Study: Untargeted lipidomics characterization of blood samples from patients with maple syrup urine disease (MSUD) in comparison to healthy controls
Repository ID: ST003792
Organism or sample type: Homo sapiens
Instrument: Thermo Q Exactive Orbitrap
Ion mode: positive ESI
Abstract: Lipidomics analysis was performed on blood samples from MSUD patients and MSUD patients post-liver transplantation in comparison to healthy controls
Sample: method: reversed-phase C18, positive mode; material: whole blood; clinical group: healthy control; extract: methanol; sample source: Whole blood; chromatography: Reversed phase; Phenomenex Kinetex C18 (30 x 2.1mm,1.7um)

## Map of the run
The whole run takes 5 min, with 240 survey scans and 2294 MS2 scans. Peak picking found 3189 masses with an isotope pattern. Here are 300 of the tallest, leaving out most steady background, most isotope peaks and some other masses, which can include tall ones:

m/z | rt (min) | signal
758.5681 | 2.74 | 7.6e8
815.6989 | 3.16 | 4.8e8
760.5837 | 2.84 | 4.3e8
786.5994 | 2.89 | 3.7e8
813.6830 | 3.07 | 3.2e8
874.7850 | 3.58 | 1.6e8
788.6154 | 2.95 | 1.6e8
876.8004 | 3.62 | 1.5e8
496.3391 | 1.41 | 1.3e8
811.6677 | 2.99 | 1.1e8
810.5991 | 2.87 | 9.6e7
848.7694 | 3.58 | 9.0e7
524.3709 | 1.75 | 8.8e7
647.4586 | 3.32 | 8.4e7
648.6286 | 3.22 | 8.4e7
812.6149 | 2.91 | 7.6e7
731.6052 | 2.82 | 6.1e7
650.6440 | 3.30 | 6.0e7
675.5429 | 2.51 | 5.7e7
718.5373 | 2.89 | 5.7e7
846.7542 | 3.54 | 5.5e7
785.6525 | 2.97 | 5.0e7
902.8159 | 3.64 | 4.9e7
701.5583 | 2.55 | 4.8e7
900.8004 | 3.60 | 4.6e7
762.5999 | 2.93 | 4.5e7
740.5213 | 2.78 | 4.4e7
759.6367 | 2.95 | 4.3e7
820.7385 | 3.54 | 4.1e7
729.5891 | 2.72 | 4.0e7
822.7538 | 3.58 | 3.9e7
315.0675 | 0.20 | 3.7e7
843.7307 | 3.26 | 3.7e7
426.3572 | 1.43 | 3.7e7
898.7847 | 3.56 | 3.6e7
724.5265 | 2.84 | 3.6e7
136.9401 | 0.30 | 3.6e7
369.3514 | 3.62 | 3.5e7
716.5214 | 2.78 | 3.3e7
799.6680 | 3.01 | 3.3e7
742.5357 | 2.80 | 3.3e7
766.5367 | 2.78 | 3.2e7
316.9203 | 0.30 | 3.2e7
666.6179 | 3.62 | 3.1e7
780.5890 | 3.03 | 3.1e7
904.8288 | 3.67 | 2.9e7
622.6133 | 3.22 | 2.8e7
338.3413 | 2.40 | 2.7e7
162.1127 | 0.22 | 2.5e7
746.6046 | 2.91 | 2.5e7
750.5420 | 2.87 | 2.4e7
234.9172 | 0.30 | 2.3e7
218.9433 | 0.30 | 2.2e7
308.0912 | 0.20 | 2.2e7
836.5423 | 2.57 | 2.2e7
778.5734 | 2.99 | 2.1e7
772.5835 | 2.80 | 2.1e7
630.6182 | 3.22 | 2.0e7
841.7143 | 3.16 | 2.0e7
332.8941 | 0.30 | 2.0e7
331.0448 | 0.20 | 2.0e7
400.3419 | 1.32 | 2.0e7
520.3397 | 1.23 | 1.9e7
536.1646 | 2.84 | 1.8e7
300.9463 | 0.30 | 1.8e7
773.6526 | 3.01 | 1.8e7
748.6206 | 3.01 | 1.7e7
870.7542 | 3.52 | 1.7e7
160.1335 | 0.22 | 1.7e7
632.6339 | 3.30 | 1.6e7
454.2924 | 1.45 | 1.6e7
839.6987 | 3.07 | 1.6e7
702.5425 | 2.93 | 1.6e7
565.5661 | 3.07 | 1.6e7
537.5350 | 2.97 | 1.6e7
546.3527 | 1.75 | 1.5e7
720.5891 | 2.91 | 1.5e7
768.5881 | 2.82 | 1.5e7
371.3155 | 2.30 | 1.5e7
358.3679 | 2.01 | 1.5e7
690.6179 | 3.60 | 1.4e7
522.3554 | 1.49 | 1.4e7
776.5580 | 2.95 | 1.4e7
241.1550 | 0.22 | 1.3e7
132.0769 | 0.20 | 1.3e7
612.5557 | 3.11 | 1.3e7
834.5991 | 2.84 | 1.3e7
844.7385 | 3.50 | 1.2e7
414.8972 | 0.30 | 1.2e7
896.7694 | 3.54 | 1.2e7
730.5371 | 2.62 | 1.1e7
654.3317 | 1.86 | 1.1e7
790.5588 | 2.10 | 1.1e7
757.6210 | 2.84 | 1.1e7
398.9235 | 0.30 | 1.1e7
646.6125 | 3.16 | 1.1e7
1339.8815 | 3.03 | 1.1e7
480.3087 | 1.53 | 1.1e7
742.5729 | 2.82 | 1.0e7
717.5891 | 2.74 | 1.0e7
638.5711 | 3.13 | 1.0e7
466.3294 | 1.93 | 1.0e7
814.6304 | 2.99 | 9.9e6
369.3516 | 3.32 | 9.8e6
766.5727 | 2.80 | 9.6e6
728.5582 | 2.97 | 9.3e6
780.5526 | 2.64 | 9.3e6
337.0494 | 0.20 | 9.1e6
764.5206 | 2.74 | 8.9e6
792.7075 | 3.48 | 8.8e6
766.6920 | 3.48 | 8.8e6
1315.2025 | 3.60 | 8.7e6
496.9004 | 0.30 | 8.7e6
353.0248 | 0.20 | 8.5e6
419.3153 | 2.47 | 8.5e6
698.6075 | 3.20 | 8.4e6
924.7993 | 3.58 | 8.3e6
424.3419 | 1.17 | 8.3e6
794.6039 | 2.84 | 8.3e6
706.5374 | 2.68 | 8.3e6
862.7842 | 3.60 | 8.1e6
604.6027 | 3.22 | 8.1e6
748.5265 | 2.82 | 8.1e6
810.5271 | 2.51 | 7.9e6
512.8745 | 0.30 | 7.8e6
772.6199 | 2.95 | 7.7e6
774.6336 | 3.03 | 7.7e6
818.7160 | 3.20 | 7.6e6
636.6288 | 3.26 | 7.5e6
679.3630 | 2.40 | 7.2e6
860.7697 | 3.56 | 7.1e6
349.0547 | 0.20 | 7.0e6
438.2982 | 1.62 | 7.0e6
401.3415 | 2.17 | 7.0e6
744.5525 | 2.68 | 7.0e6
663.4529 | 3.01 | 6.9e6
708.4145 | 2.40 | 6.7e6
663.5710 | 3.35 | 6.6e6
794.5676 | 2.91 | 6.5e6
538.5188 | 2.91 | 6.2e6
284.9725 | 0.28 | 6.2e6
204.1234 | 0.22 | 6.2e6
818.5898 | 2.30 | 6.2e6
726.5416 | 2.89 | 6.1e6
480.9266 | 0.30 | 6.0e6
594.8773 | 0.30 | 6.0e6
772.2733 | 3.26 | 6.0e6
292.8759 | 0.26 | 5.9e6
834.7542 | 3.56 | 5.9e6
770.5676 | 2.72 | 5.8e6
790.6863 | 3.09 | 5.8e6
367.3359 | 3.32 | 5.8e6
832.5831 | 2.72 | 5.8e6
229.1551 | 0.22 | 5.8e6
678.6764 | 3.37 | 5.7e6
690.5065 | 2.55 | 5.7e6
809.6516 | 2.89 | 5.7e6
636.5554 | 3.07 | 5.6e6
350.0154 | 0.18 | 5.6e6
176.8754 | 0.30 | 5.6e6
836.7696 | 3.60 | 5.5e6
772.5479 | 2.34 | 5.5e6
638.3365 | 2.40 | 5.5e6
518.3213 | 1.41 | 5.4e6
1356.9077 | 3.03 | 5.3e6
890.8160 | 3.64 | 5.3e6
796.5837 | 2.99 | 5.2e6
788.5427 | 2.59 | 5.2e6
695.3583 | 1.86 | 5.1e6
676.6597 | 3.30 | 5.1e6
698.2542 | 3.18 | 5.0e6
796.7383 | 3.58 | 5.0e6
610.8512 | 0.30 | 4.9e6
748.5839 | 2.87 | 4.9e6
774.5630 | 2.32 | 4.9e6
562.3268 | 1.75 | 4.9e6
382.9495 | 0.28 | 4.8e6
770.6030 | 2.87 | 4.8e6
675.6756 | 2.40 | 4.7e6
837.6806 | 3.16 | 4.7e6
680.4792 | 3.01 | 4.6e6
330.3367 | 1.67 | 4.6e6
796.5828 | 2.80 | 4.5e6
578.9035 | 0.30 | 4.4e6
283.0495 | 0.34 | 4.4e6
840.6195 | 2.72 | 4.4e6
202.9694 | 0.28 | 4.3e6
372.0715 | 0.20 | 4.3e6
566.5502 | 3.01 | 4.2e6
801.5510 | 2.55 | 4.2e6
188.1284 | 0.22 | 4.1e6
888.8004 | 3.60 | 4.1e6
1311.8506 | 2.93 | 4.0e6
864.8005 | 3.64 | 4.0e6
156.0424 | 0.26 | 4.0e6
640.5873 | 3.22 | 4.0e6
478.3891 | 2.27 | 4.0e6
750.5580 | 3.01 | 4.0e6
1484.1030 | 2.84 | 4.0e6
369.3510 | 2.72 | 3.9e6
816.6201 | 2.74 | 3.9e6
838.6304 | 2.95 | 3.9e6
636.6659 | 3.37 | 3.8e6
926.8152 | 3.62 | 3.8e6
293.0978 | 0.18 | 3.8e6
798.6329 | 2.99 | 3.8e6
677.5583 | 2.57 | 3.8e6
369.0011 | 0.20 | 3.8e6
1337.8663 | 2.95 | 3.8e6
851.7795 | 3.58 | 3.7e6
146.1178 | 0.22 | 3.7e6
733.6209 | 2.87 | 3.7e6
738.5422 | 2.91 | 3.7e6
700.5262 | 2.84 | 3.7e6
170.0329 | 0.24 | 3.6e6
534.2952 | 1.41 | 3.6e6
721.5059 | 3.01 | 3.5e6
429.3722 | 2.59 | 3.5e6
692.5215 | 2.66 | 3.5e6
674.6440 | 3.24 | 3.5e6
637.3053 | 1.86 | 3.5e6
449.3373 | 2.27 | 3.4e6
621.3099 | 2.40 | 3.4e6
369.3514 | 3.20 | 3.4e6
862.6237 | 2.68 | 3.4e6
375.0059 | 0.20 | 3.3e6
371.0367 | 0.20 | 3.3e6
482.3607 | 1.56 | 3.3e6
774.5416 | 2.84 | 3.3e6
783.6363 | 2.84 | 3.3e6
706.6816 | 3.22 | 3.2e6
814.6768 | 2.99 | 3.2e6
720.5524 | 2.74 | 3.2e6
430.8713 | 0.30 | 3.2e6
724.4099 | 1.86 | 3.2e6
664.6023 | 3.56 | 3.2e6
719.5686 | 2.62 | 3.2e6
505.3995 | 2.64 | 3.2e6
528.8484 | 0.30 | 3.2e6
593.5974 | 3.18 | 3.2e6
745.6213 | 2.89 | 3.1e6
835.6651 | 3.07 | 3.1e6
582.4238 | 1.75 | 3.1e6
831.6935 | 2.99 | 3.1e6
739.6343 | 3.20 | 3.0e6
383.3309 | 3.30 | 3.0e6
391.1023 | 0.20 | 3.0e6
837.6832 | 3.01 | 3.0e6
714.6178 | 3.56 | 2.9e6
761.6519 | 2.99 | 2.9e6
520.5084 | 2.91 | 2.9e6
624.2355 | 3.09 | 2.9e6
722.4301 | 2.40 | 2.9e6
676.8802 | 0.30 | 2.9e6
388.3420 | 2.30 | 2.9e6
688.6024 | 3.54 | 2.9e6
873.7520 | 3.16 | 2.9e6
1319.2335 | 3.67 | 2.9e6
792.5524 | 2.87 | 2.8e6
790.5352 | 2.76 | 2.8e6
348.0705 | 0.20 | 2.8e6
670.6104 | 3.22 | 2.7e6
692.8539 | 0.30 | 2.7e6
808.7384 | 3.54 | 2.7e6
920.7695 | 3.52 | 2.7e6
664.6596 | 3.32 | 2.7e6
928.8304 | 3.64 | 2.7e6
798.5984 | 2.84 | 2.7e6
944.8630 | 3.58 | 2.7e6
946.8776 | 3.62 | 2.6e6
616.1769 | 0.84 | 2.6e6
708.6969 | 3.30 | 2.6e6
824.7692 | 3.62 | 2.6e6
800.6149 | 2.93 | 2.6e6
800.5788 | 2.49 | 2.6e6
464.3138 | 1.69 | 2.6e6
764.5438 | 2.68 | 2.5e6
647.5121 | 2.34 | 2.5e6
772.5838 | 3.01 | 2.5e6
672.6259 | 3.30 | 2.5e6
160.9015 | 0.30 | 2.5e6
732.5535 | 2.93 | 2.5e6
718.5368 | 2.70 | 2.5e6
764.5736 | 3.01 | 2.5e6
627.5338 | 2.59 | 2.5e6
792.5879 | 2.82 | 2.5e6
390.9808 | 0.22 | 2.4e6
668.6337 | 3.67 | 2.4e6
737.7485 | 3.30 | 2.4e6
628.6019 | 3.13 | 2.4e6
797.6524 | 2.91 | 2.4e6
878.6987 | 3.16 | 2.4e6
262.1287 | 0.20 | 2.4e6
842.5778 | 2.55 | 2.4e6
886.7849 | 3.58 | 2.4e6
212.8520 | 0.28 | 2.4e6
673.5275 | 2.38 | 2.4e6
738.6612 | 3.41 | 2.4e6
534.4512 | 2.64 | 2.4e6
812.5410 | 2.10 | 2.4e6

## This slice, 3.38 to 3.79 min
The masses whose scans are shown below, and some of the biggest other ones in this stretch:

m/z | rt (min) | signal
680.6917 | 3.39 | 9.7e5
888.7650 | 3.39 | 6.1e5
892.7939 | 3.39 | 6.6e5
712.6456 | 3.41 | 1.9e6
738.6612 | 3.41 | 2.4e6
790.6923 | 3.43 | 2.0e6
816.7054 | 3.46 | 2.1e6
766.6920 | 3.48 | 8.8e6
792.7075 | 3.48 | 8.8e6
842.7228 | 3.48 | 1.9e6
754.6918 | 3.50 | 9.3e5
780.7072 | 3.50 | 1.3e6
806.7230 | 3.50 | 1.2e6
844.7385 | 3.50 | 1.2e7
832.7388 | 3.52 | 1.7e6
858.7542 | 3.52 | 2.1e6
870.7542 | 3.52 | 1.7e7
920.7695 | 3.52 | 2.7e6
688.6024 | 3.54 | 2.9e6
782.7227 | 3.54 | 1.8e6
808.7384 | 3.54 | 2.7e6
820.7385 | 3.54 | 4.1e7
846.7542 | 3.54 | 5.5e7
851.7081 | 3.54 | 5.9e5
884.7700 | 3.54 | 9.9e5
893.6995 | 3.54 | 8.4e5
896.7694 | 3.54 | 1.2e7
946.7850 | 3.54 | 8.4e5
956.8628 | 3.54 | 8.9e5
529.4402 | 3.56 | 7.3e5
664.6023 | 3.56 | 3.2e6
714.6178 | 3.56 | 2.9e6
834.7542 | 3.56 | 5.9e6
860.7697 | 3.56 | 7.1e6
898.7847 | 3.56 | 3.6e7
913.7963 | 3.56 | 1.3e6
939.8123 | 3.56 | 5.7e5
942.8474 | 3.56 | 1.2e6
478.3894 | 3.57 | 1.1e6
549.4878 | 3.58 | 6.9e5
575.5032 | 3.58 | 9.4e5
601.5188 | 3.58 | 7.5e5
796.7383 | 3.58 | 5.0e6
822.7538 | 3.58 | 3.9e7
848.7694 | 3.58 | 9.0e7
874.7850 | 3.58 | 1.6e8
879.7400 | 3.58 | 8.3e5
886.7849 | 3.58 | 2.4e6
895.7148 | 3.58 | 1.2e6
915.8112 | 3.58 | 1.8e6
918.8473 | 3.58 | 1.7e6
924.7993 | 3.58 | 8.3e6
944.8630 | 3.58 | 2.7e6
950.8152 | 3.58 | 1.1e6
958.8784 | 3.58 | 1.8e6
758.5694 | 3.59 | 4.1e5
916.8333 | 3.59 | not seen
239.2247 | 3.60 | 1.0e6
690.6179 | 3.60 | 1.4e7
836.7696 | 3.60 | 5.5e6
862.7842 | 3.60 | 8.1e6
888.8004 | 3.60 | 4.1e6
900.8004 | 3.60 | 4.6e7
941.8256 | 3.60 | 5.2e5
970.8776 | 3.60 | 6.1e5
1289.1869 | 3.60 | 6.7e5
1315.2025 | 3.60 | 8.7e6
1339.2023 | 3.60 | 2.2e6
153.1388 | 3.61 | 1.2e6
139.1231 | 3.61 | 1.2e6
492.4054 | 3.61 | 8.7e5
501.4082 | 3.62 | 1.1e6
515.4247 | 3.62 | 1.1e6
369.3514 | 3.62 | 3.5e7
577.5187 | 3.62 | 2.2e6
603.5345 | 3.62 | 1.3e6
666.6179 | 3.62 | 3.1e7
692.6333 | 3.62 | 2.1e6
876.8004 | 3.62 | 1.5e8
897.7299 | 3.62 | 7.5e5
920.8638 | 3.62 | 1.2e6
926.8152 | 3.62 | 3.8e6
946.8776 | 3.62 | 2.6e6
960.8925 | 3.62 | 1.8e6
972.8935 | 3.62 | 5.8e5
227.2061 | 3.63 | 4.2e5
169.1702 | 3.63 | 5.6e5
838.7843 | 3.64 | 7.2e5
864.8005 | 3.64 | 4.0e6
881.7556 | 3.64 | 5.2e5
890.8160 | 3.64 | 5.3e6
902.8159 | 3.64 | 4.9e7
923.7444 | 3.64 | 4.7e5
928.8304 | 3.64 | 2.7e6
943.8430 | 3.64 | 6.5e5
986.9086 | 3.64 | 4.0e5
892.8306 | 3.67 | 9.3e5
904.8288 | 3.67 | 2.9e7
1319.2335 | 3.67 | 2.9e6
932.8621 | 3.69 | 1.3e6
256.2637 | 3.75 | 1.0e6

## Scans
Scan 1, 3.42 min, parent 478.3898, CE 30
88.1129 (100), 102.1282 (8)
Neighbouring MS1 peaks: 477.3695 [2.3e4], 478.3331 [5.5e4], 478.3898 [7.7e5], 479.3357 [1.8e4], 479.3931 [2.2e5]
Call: Tentative composition C29H52NO4+. Likely class: Steroids and steroid derivatives. A better scan would help confirm this.
Fragment ions: 88.1129 = C5H14N+; 102.1282 = C6H16N+

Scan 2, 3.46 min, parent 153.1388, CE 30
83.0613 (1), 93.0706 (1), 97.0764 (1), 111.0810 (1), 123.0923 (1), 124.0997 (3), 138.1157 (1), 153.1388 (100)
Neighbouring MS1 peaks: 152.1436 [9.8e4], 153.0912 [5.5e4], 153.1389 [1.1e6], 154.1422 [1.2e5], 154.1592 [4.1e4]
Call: Composition C9H17N2+; not identified further.
Fragment ions: 83.0613 = C4H7N2+ loss of C5H10; 93.0706 = C7H9+ loss of C2H8N2; 97.0764 = C5H9N2+ loss of C4H8; 123.0923 = C7H11N2+ loss of C2H6; 153.1388 = precursor

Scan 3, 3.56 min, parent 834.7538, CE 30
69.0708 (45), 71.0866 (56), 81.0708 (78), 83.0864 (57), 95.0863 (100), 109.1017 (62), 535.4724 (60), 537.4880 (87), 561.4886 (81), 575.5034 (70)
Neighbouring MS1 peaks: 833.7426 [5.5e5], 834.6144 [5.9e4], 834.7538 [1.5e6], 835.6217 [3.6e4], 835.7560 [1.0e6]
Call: triacylglycerol; TG 49:2; C52H96O6; [M+NH4]+. Sum composition; the individual chains are not resolved.
Fragment ions: 69.0708 = C5H9+; 71.0866 = C5H11+; 81.0708 = C6H9+; 83.0864 = C6H11+; 95.0863 = C7H11+; 109.1017 = C8H13+

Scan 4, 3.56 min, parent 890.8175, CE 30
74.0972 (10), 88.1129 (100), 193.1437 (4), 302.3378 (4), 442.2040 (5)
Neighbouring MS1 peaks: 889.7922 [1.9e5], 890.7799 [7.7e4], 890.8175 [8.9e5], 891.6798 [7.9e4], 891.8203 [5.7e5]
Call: Tentative composition C56H108NO6+.
Fragment ions: 193.1437 = C9H21O4+

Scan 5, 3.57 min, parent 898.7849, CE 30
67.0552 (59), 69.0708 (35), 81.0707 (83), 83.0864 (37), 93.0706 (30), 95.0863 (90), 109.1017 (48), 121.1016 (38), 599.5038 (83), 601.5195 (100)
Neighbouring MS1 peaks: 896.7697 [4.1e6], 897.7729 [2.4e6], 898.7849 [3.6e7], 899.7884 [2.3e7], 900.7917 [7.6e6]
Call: triacylglycerol; TG 54:5; C57H100O6; [M+NH4]+.
Fragment ions: 67.0552 = C5H7+; 69.0708 = C5H9+; 81.0707 = C6H9+; 83.0864 = C6H11+; 93.0706 = C7H9+; 95.0863 = C7H11+; 109.1017 = C8H13+; 121.1016 = C9H13+

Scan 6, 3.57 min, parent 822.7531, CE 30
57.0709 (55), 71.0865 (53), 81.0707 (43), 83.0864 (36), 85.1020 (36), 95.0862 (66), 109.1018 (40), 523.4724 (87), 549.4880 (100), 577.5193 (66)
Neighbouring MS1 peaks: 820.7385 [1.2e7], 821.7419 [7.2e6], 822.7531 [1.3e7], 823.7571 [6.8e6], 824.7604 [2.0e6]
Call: triacylglycerol; TG 48:1; C51H96O6; [M+NH4]+.
Fragment ions: 57.0709 = C4H9+; 71.0865 = C5H11+; 81.0707 = C6H9+; 83.0864 = C6H11+; 85.1020 = C6H13+; 95.0862 = C7H11+; 109.1018 = C8H13+

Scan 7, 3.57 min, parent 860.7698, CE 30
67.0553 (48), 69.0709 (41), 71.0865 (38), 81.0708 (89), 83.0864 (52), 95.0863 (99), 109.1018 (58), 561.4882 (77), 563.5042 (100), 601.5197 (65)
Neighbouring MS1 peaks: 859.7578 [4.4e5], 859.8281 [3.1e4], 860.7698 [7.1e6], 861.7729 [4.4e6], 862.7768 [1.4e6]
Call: triacylglycerol; TG 51:3; C54H98O6; [M+NH4]+.
Fragment ions: 67.0553 = C5H7+; 69.0709 = C5H9+; 71.0865 = C5H11+; 81.0708 = C6H9+; 83.0864 = C6H11+; 95.0863 = C7H11+; 109.1018 = C8H13+

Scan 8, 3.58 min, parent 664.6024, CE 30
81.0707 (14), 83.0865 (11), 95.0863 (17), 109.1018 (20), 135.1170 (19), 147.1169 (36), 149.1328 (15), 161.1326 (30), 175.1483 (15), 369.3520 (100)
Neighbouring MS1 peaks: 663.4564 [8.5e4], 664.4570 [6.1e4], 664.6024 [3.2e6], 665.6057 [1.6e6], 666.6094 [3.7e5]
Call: Fragments are those of a cholesteryl ester. Mass fits CE 18:3, C45H74O2, as [M+NH4]+.
Fragment ions: 81.0707 = C6H9+; 83.0865 = C6H11+; 95.0863 = C7H11+; 109.1018 = C8H13+; 135.1170 = C10H15+; 147.1169 = C11H15+; 149.1328 = C11H17+; 161.1326 = C12H17+; 175.1483 = C13H19+

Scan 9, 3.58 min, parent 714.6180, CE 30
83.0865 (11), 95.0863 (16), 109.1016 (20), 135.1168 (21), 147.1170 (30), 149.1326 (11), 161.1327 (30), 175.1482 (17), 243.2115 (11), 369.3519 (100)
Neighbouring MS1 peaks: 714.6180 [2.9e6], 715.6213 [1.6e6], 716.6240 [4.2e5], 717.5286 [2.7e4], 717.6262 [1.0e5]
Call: Level 3: CE 22:6 | C49H76O2 | [M+NH4]+.
Fragment ions: 83.0865 = C6H11+; 95.0863 = C7H11+; 109.1016 = C8H13+; 135.1168 = C10H15+; 147.1170 = C11H15+; 149.1326 = C11H17+; 161.1327 = C12H17+; 175.1482 = C13H19+; 243.2115 = C18H27+

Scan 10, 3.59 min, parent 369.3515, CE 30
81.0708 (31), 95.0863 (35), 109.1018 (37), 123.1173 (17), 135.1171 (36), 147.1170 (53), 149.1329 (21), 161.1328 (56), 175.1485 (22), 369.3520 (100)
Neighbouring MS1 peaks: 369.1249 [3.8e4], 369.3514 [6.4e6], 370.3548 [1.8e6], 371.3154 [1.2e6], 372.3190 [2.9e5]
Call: Composition C27H45+; not identified further. Likely class: Steroids and steroid derivatives. May be an in-source fragment.
Fragment ions: 81.0708 = C6H9+; 95.0863 = C7H11+; 109.1018 = C8H13+; 123.1173 = C9H15+; 135.1171 = C10H15+; 147.1170 = C11H15+; 149.1329 = C11H17+; 161.1328 = C12H17+; 175.1485 = C13H19+; 369.3520 = precursor

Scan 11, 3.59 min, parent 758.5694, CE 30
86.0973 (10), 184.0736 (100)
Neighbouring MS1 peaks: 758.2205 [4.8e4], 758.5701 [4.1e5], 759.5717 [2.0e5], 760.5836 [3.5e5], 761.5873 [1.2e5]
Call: [M+H]+ of PC 34:2, C42H80NO8P.
Fragment ions: 86.0973 = C5H12N+; 184.0736 = C5H15NO4P+

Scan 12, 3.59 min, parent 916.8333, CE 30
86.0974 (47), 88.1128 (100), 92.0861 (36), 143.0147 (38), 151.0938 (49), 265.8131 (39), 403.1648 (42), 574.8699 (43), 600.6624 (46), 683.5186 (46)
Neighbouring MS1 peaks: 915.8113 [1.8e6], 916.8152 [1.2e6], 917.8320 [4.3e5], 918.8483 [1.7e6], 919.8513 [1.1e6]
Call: Tentative composition C58H110NO6+. Some main peaks are unassigned, so the spectrum may be mixed.

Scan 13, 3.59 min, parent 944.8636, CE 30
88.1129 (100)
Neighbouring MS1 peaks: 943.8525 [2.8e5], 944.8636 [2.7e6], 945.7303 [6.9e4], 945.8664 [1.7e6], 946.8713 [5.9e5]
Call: Tentative composition C60H114NO6+.

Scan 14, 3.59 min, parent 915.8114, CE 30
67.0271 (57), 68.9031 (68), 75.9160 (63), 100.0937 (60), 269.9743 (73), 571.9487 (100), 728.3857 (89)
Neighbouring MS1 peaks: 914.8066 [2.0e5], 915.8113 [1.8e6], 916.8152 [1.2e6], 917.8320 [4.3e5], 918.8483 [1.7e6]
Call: Composition C57H107N2O6+; not identified further. This ion alone may not settle the call. Some main peaks are unassigned, so the spectrum may be mixed.

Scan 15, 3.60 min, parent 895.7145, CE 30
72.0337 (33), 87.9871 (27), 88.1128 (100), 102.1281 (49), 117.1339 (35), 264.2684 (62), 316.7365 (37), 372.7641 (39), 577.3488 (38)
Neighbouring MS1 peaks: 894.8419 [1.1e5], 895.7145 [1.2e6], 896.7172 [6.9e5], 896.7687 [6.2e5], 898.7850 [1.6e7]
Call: Tentative composition C55H100KO6+. This ion alone may not settle the call. Some main peaks are unassigned, so the spectrum may be mixed.

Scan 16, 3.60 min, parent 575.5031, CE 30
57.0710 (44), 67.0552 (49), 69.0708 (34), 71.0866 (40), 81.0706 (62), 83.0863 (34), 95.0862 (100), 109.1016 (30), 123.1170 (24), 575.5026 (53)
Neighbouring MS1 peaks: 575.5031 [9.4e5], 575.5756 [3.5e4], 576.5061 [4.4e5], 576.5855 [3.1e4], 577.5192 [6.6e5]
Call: Level 4: C37H67O4+.
Fragment ions: 57.0710 = C4H9+; 67.0552 = C5H7+; 69.0708 = C5H9+; 71.0866 = C5H11+; 81.0706 = C6H9+; 83.0863 = C6H11+; 95.0862 = C7H11+; 109.1016 = C8H13+; 123.1170 = C9H15+; 575.5026 = precursor

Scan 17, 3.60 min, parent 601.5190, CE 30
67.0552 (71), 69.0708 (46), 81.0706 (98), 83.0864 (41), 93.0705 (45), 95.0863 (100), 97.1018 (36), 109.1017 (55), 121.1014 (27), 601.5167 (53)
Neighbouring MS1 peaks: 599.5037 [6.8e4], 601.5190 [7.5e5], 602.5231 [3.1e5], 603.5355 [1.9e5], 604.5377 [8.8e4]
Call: Tentative formulas, best first: C39H69O4+ 0.90. Top candidate: [M+H]+ of C39H68O4. Assuming C39H69O4+: fragments: 121.1014 C9H13+, 109.1017 C8H13+, 97.1018 C7H13+, 95.0863 C7H11+, 93.0705 C7H9+, 83.0864 C6H11+, 81.0706 C6H9+, 69.0708 C5H9+, 67.0552 C5H7+. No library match.

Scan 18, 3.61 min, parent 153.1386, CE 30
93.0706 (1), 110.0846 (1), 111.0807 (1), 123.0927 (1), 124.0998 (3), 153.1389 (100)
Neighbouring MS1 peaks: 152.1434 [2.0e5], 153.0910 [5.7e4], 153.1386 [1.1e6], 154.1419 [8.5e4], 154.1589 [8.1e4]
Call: Composition C9H17N2+; not identified further.
Fragment ions: 93.0706 = C7H9+ loss of C2H8N2; 123.0927 = C7H11N2+ loss of C2H6; 153.1389 = precursor

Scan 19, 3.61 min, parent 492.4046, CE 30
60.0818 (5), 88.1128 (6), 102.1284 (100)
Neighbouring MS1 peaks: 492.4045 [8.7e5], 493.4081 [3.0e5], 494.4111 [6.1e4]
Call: Tentative composition C30H54NO4+.
Fragment ions: 60.0818 = C3H10N+; 88.1128 = C5H14N+; 102.1284 = C6H16N+

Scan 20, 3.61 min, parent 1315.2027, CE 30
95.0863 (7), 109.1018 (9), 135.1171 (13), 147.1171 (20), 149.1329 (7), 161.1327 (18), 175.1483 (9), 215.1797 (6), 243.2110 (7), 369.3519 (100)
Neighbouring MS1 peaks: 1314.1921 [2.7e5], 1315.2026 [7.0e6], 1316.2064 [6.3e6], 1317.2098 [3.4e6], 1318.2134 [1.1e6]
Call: Composition C90H156NO4+; not identified further. This ion alone may not settle the call.

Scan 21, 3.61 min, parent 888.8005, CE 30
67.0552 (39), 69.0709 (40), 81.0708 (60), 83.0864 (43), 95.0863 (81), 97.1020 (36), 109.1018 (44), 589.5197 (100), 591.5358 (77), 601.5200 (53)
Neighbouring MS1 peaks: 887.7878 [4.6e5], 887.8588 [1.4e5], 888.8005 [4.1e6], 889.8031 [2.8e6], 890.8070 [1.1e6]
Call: Lipid: TG 53:3 (C56H102O6, [M+NH4]+). Sum composition; the individual chains are not resolved.
Fragment ions: 67.0552 = C5H7+; 69.0709 = C5H9+; 81.0708 = C6H9+; 83.0864 = C6H11+; 95.0863 = C7H11+; 97.1020 = C7H13+; 109.1018 = C8H13+

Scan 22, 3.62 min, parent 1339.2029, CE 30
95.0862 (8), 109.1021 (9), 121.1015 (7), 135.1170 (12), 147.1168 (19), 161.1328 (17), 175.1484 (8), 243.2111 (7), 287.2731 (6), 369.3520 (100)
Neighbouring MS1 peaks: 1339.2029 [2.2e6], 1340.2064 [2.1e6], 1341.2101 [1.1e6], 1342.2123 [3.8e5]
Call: Formula: undetermined. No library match.

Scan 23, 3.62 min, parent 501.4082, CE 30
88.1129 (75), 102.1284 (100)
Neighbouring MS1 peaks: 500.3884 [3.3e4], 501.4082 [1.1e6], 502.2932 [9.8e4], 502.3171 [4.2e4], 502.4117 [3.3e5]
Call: Tentative formulas, best first: C28H57N2O3S+ 0.22. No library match.

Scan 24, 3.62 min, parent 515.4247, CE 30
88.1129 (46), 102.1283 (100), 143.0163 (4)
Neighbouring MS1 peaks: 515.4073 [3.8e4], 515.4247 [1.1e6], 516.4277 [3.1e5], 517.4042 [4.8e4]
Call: Formula: undetermined. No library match.

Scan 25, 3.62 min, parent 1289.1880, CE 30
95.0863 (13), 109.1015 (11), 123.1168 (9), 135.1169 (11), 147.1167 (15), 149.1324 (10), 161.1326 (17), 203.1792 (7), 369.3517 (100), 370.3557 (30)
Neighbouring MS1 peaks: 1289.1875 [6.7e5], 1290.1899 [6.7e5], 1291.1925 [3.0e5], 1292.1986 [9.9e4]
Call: Formula: undetermined. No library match.

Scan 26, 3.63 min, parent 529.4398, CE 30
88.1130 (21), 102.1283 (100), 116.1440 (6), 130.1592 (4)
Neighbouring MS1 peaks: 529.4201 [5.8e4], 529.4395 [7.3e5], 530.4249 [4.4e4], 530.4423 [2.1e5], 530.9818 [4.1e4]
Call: Tentative formulas, best first: C30H61N2O3S+ 0.44. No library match.

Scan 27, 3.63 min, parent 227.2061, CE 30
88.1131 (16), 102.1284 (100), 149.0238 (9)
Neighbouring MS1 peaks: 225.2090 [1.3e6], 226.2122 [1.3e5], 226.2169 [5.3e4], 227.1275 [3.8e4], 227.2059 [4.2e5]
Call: Formula: undetermined. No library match.

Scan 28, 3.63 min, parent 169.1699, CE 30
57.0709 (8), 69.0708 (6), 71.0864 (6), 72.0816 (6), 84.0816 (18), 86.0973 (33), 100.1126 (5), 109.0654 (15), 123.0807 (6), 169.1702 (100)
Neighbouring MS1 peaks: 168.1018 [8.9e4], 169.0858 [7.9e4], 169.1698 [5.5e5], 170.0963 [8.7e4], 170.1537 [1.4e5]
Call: C10H21N2+; most likely C10H20N2 as [M+H]+. No structure assigned.
Fragment ions: 57.0709 = C4H9+; 69.0708 = C5H9+; 71.0864 = C5H11+ loss of C5H10N2; 72.0816 = C4H10N+ loss of C6H11N; 84.0816 = C5H10N+ loss of C5H11N; 86.0973 = C5H12N+ loss of C5H9N; 100.1126 = C6H14N+ loss of C4H7N; 169.1702 = precursor

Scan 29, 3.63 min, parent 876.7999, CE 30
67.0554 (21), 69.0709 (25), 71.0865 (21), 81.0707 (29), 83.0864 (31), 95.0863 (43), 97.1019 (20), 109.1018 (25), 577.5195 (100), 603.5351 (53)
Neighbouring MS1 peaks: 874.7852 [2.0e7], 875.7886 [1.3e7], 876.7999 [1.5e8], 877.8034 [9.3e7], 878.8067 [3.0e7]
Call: Lipid: TG 52:2 (C55H102O6, [M+NH4]+).
Fragment ions: 67.0554 = C5H7+; 69.0709 = C5H9+; 71.0865 = C5H11+; 81.0707 = C6H9+; 83.0864 = C6H11+; 95.0863 = C7H11+; 97.1019 = C7H13+; 109.1018 = C8H13+

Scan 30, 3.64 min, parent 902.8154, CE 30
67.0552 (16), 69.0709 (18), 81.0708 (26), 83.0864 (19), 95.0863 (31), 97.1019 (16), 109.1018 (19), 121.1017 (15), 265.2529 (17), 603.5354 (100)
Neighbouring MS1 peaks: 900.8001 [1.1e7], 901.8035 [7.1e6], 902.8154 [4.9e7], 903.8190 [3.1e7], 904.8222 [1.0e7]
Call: [M+NH4]+ of TG 54:3, C57H104O6 (rule-based lipid annotation).
Fragment ions: 67.0552 = C5H7+; 69.0709 = C5H9+; 81.0708 = C6H9+; 83.0864 = C6H11+; 95.0863 = C7H11+; 97.1019 = C7H13+; 109.1018 = C8H13+; 121.1017 = C9H13+

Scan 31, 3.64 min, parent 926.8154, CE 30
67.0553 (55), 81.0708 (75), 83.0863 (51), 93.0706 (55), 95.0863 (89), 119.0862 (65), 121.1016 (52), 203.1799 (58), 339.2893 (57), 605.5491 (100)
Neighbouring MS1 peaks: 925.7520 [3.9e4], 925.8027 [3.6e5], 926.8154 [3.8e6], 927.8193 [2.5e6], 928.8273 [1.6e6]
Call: Composition C59H108NO6+; not identified further. Likely class: Glycerolipids.
Fragment ions: 67.0553 = C5H7+; 81.0708 = C6H9+; 83.0863 = C6H11+; 93.0706 = C7H9+; 95.0863 = C7H11+; 119.0862 = C9H11+; 121.1016 = C9H13+; 203.1799 = C15H23+

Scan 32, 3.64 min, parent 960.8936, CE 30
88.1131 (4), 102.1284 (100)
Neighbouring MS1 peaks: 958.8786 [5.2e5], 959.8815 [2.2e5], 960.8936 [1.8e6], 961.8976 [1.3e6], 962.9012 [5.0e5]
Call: Tentative composition C61H118NO6+.

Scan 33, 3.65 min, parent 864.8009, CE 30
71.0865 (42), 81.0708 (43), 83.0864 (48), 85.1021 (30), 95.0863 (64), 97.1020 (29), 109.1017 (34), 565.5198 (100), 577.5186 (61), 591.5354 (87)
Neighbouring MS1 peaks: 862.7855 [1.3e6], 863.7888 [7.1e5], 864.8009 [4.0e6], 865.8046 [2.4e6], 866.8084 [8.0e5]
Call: triacylglycerol; TG 51:1; C54H102O6; [M+NH4]+.
Fragment ions: 71.0865 = C5H11+; 81.0708 = C6H9+; 83.0864 = C6H11+; 85.1021 = C6H13+; 95.0863 = C7H11+; 97.1020 = C7H13+; 109.1017 = C8H13+

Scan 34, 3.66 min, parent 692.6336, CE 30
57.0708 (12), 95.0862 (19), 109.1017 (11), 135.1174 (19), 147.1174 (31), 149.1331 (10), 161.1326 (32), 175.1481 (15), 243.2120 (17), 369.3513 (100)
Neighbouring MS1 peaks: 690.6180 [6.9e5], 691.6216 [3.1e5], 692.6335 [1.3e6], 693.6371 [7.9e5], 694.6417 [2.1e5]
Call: CE 20:3, C47H78O2, [M+NH4]+; cholesteryl ester by its class-specific fragments.
Fragment ions: 57.0708 = C4H9+; 95.0862 = C7H11+; 109.1017 = C8H13+; 135.1174 = C10H15+; 147.1174 = C11H15+; 149.1331 = C11H17+; 161.1326 = C12H17+; 243.2120 = C18H27+

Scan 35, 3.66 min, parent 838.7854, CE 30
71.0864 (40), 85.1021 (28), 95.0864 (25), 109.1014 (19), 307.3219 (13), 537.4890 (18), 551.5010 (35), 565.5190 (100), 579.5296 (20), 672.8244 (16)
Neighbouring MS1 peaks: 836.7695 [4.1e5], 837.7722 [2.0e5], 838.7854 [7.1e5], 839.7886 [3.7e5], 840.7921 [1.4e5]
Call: Composition C52H104NO6+; not identified further.

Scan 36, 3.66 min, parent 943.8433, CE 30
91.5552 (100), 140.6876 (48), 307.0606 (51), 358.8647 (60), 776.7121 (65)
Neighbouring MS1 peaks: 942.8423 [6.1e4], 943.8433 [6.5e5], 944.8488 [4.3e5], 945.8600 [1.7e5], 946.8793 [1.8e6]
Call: Composition C59H111N2O6+; not identified further. This ion alone may not settle the call. Some main peaks are unassigned, so the spectrum may be mixed.

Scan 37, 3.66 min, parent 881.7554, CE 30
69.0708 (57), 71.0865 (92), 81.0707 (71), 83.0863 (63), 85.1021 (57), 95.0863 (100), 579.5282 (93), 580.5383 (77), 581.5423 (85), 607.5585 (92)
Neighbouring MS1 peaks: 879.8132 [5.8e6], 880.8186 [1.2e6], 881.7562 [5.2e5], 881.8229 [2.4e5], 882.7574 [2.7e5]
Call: Elutes with scan 29, and the two masses fit one molecule, C55H102O6, as [M+NH4]+ there and [M+Na]+ here. The ion is then C55H102NaO6+.
Fragment ions: 69.0708 = C5H9+; 71.0865 = C5H11+; 81.0707 = C6H9+; 83.0863 = C6H11+; 85.1021 = C6H13+; 95.0863 = C7H11+

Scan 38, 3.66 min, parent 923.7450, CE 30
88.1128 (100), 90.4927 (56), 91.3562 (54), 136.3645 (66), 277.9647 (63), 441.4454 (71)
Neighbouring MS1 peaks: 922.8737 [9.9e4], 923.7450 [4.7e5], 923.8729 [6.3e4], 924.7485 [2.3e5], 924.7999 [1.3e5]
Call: Comes out with scan 30, and together they fit one molecule, C57H104O6, as [M+NH4]+ there and [M+K]+ here. So this ion is probably C57H104KO6+.

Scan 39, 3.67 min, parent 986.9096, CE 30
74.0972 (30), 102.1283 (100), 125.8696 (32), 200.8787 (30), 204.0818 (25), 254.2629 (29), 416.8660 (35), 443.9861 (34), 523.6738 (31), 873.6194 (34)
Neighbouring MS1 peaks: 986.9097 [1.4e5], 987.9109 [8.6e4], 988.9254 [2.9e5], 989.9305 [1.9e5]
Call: Tentative composition C63H120NO6+. Some main peaks are unassigned, so the spectrum may be mixed.

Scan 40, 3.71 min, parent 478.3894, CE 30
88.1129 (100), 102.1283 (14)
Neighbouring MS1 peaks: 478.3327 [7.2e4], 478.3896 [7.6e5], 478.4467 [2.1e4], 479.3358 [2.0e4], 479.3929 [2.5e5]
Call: Tentative composition C29H52NO4+.
Fragment ions: 88.1129 = C5H14N+; 102.1283 = C6H16N+

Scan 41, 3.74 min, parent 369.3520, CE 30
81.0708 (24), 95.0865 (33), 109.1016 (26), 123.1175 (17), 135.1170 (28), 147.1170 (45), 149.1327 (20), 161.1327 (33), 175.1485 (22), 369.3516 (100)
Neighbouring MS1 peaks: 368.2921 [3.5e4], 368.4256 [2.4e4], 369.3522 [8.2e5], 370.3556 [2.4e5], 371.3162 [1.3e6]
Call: Formula: undetermined. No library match.

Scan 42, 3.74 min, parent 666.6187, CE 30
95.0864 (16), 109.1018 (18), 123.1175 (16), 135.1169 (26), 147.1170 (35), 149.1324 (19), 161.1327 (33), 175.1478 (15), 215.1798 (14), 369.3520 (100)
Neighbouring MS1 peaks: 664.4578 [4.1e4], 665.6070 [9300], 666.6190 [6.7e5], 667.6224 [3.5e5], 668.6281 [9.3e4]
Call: Lipid: CE 18:2 (C45H76O2, [M+NH4]+).
Fragment ions: 95.0864 = C7H11+; 109.1018 = C8H13+; 123.1175 = C9H15+; 135.1169 = C10H15+; 147.1170 = C11H15+; 161.1327 = C12H17+; 215.1798 = C16H23+

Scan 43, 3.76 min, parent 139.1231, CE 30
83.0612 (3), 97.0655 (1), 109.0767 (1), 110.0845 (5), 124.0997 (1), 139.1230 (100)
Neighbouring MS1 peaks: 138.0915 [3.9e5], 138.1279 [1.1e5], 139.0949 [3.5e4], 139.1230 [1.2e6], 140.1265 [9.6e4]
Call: C8H15N2+; most likely C8H14N2 as [M+H]+. No structure assigned.
Fragment ions: 83.0612 = C4H7N2+ loss of C4H8; 109.0767 = C6H9N2+ loss of C2H6; 139.1230 = precursor

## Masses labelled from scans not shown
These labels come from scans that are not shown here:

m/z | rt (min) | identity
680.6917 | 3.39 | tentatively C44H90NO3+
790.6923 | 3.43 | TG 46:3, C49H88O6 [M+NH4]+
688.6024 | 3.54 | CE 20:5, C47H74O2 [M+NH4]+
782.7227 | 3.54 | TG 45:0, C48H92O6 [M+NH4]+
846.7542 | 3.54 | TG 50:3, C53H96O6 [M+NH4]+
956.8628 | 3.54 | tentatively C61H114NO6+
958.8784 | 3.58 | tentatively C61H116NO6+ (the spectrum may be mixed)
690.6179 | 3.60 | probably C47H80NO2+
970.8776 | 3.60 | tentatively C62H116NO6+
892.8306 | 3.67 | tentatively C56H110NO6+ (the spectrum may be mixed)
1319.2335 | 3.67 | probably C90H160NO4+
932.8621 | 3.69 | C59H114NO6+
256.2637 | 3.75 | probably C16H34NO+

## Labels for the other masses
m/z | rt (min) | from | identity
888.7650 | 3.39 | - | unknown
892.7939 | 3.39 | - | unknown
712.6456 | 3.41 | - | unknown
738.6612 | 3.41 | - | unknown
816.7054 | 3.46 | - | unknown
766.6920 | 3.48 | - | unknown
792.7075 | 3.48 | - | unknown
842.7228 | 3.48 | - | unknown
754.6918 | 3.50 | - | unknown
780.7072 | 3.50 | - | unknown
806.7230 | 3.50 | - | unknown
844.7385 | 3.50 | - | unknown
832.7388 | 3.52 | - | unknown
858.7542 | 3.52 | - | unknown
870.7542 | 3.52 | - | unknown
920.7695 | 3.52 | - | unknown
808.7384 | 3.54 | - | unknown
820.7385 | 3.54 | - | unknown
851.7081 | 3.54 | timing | probably [M+Na]+ of the molecule that gives 846.7542 (TG 50:3)
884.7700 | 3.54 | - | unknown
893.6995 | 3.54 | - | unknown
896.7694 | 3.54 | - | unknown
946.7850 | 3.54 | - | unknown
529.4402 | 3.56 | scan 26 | unknown
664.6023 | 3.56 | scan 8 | CE 18:3, C45H74O2 [M+NH4]+
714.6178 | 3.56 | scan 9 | CE 22:6, C49H76O2 [M+NH4]+
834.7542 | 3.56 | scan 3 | TG 49:2, C52H96O6 [M+NH4]+
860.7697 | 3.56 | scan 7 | TG 51:3, C54H98O6 [M+NH4]+
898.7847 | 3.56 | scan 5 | TG 54:5, C57H100O6 [M+NH4]+
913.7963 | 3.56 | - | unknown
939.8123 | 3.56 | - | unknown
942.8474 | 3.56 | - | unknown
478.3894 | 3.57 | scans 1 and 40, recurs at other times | tentatively C29H52NO4+ (perhaps background, or a peak's tail)
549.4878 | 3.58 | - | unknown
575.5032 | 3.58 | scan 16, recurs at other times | C37H67O4+ (perhaps background, or a peak's tail)
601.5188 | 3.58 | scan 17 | unknown
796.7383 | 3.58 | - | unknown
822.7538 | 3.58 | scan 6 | TG 48:1, C51H96O6 [M+NH4]+
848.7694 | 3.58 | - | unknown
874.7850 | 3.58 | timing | probably [M+NH4]+ of the molecule that gives 895.7148 (tentatively C55H100O6)
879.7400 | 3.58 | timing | probably [M+Na]+ of the molecule that gives 895.7148 (tentatively C55H100O6)
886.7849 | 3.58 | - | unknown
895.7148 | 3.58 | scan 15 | tentatively C55H100KO6+ (the spectrum may be mixed), which with 879.7400 and 874.7850 fits [M+K]+ of C55H100O6
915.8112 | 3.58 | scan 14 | probably C57H107N2O6+ (the spectrum may be mixed)
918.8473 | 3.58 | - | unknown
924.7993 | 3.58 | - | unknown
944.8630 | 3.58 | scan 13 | tentatively C60H114NO6+
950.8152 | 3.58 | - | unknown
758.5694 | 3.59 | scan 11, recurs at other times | PC 34:2, C42H80NO8P [M+H]+ (perhaps background, or a peak's tail)
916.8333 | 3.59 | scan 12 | tentatively C58H110NO6+ (the spectrum may be mixed) (not in the survey scan, so doubtful)
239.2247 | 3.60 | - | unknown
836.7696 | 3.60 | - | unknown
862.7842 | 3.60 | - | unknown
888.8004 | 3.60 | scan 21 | TG 53:3, C56H102O6 [M+NH4]+
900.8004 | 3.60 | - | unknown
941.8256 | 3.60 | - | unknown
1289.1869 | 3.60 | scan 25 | unknown
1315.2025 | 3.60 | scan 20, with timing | probably [2M+NH4]+ of the molecule that gives 666.6179 (CE 18:2)
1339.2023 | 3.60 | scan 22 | unknown
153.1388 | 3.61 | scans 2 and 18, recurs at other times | C9H17N2+ (perhaps background, or a peak's tail)
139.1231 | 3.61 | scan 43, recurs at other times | probably C8H14N2 [M+H]+ (perhaps background, or a peak's tail)
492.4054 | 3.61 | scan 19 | tentatively C30H54NO4+
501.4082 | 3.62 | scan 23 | unknown
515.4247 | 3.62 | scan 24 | unknown
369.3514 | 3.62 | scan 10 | C27H45+
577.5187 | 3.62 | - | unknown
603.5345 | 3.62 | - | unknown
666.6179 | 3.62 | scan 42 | CE 18:2, C45H76O2 [M+NH4]+
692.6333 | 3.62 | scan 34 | CE 20:3, C47H78O2 [M+NH4]+
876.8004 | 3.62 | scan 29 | TG 52:2, C55H102O6 [M+NH4]+
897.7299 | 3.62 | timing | probably [M+K]+ of the molecule that gives 876.8004 (TG 52:2)
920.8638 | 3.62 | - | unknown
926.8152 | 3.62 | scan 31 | C59H108NO6+
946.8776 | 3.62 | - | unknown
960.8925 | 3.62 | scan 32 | tentatively C61H118NO6+
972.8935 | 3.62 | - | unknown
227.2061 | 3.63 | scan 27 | unknown
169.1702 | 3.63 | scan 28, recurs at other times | probably C10H20N2 [M+H]+ (perhaps background, or a peak's tail)
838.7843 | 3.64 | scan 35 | probably C52H104NO6+
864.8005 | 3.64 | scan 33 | TG 51:1, C54H102O6 [M+NH4]+
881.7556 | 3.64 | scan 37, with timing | probably [M+Na]+ of the molecule that gives 876.8004 (TG 52:2)
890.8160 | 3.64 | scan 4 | tentatively C56H108NO6+
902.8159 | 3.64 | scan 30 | TG 54:3, C57H104O6 [M+NH4]+
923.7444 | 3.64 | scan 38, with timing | probably [M+K]+ of the molecule that gives 902.8159 (TG 54:3)
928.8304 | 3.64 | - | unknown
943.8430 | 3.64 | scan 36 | probably C59H111N2O6+ (the spectrum may be mixed)
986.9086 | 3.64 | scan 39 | tentatively C63H120NO6+ (the spectrum may be mixed)
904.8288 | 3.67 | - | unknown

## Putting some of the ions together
- At 3.54 min, 2 masses probably come from one molecule, TG 50:3 (C53H96O6): 846.7542 [M+NH4]+ and 851.7081 [M+Na]+.
- At 3.58 min, 3 masses probably come from one molecule, C55H100O6: 895.7148 [M+K]+, 879.7400 [M+Na]+ and 874.7850 [M+NH4]+.
- At 3.62 min, 3 masses probably come from one molecule, TG 52:2 (C55H102O6): 876.8004 [M+NH4]+, 881.7556 [M+Na]+ and 897.7299 [M+K]+.
- At 3.62 min, 2 masses probably come from one molecule, CE 18:2 (C45H76O2): 666.6179 [M+NH4]+ and 1315.2025 [2M+NH4]+.
- At 3.64 min, 2 masses probably come from one molecule, TG 54:3 (C57H104O6): 902.8159 [M+NH4]+ and 923.7444 [M+K]+.